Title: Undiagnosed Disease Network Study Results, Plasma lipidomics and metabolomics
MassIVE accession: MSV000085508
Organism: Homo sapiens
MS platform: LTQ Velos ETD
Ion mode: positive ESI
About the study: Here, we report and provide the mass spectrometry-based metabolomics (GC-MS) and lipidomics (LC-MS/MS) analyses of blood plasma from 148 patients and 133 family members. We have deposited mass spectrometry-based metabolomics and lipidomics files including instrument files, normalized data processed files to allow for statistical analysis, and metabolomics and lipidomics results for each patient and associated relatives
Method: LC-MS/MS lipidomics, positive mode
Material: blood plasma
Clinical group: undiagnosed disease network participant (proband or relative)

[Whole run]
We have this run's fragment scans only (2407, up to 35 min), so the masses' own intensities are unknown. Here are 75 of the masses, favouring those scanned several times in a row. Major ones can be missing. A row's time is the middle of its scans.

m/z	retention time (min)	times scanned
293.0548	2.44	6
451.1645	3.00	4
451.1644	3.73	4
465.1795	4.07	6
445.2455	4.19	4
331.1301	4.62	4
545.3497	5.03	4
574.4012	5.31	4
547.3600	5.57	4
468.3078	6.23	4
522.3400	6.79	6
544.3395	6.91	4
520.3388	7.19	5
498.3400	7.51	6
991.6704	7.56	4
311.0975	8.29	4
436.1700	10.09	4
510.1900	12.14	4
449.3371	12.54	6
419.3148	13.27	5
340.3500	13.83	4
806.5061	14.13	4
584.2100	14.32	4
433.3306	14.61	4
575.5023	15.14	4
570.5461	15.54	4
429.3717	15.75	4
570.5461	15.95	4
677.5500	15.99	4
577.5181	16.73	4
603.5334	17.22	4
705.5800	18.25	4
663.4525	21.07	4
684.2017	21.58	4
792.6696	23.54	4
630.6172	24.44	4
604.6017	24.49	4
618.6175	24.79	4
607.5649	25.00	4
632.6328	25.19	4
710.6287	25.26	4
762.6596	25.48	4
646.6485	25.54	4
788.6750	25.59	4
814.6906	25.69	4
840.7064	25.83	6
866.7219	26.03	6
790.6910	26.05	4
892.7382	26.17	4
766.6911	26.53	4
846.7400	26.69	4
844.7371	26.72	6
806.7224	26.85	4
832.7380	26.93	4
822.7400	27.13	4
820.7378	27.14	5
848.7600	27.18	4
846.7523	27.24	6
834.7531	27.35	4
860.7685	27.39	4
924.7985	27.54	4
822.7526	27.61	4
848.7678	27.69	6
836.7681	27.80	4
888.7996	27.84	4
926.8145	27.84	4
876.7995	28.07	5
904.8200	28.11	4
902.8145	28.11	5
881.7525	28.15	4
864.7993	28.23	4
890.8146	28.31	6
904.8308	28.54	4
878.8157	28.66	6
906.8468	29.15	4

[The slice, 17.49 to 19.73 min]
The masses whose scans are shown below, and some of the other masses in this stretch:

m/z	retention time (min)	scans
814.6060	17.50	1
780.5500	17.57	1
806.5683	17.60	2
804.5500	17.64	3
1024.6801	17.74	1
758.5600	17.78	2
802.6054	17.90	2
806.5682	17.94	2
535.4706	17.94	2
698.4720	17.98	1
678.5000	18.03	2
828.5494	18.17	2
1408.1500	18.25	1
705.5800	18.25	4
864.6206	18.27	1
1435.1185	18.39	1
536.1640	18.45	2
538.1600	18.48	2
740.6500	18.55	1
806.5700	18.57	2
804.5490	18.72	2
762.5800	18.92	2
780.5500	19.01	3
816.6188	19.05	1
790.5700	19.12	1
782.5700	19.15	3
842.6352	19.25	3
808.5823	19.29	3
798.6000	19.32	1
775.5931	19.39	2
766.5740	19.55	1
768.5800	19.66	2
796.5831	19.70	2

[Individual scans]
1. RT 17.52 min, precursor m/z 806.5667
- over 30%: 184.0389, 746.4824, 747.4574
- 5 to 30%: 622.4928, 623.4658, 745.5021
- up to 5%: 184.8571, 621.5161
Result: Tentative composition C46H81NO8P+.

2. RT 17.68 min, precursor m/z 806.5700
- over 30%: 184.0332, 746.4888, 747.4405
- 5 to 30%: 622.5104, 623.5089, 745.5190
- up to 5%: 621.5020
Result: Tentative composition C46H81NO8P+. This scan alone may not settle the call. Estimated probability 0.69.
Assigned peaks:
  m/z 745.5190 C44H74O7P+
  m/z 746.4888 C43H71O8P+•

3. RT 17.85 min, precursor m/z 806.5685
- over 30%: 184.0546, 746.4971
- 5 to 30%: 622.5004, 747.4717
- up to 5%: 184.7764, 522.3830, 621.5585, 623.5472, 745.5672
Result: Tentative composition C46H81NO8P+. This scan alone may not settle the call. Some main peaks are unassigned, so the spectrum may be mixed.

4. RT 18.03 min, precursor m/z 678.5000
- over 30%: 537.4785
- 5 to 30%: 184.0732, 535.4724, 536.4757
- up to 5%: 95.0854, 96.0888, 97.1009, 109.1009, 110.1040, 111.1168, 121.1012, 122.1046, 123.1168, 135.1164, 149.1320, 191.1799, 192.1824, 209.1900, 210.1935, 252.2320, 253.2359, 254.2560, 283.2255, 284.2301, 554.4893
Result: Tentative composition C44H69ClNO2+. This scan alone may not settle the call.

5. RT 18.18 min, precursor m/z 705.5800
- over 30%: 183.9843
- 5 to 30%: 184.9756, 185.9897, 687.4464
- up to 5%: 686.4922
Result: Tentative composition C40H82O7P+. This scan alone may not settle the call. Some main peaks are unassigned, so the spectrum may be mixed.

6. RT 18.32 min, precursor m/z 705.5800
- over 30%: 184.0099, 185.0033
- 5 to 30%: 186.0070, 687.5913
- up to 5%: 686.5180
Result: Tentative composition C40H82O7P+. This scan alone may not settle the call. Some main peaks are unassigned, so the spectrum may be mixed.

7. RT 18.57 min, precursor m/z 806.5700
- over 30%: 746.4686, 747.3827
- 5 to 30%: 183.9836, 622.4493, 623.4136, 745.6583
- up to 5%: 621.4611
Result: Tentative composition C46H81NO8P+. This scan alone may not settle the call. Some main peaks are unassigned, so the spectrum may be mixed.

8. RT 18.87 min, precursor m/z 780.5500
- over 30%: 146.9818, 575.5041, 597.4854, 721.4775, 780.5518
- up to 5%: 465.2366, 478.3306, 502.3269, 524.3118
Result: Likely formula C42H80NO8P ([M+Na]+, ion C42H80NNaO8P+). Estimated probability 0.83. Likely class: Glycerophospholipids.
Assigned peaks:
  m/z 146.9818 C2H5NaO4P+
  m/z 575.5041 C37H67O4+
  m/z 721.4775 C39H71NaO8P+
  m/z 780.5518 C42H80NNaO8P+ precursor

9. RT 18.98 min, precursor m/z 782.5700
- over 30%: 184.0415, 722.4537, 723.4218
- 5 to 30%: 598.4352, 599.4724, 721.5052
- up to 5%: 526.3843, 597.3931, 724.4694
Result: Tentative composition C44H81NO8P+. This scan alone may not settle the call. Some main peaks are unassigned, so the spectrum may be mixed.

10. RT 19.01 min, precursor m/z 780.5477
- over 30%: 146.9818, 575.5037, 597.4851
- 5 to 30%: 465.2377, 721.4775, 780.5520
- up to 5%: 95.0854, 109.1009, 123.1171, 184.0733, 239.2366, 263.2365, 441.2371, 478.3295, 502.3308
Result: Likely formula C42H80NO8P ([M+Na]+, ion C42H80NNaO8P+). Estimated probability 0.83. Likely class: Glycerophospholipids.
Assigned peaks:
  m/z 146.9818 C2H5NaO4P+
  m/z 465.2377 C23H39NaO6P+
  m/z 575.5037 C37H67O4+
  m/z 721.4775 C39H71NaO8P+
  m/z 780.5520 C42H80NNaO8P+ precursor

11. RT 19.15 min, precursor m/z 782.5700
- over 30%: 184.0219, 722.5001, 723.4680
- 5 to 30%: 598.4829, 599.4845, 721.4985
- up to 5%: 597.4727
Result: Tentative composition C44H81NO8P+. This scan alone may not settle the call. Some main peaks are unassigned, so the spectrum may be mixed.

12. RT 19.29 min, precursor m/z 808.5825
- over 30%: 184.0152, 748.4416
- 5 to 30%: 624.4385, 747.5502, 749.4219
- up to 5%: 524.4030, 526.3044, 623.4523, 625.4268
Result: Tentatively the lipid PC 38:5 (C46H82NO8P, [M+H]+). This scan alone may not settle the call. Estimated probability 0.52.
Assigned peaks:
  m/z 184.0152 C7H7NO3P+
  m/z 624.4385 C35H63NO6P+

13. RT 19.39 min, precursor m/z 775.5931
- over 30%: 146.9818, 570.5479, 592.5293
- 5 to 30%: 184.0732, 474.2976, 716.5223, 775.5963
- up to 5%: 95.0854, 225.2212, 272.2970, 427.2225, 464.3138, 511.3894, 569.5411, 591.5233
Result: Tentative composition C42H84N2O8P+. This scan alone may not settle the call. Estimated probability 0.77.
Assigned peaks:
  m/z 184.0732 C5H15NO4P+
  m/z 474.2976 C24H45NO6P+
  m/z 592.5293 C37H70NO4+
  m/z 716.5223 C39H75NO8P+
  m/z 775.5963 C42H84N2O8P+ precursor

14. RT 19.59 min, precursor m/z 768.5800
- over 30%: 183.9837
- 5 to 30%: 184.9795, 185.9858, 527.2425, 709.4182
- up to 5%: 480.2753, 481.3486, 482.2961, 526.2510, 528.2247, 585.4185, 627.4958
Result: Tentative composition C44H81NO7P+. What was isolated is the M+2 isotope of that ion.

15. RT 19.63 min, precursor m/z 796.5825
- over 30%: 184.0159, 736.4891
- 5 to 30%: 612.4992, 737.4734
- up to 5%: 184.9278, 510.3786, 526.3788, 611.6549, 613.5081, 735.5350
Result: Likely formula C45H82NO8P ([M+H]+, ion C45H83NO8P+). Estimated probability 0.76. Likely class: Glycerophospholipids. This scan alone may not settle the call.
Assigned peaks:
  m/z 184.0159 C7H7NO3P+
  m/z 612.4992 C39H66NO4+

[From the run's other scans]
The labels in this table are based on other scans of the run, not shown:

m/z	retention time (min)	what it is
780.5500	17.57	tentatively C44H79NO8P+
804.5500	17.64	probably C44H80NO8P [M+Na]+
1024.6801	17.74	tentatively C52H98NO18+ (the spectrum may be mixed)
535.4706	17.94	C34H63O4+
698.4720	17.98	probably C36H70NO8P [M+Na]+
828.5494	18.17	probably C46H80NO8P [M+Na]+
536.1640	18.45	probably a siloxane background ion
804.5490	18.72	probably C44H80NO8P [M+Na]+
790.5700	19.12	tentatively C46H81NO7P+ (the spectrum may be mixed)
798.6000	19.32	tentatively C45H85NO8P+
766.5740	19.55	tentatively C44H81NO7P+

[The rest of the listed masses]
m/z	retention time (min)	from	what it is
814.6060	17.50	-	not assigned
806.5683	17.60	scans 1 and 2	tentatively C46H81NO8P+
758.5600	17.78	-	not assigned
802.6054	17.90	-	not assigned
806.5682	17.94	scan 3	tentatively C46H81NO8P+ (the spectrum may be mixed)
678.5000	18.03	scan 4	tentatively C44H69ClNO2+
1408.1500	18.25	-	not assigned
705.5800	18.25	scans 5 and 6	tentatively C40H82O7P+ (the spectrum may be mixed)
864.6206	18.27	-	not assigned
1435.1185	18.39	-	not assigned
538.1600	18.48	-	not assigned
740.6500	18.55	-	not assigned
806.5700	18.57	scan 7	tentatively C46H81NO8P+ (the spectrum may be mixed)
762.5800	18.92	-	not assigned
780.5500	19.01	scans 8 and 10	probably C42H80NO8P [M+Na]+
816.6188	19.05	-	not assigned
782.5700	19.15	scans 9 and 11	tentatively C44H81NO8P+ (the spectrum may be mixed)
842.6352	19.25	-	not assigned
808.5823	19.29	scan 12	tentatively PC 38:5, C46H82NO8P [M+H]+
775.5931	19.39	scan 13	tentatively C42H84N2O8P+
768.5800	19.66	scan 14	perhaps an isotope peak of C44H81NO7P+
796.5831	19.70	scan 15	probably C45H82NO8P [M+H]+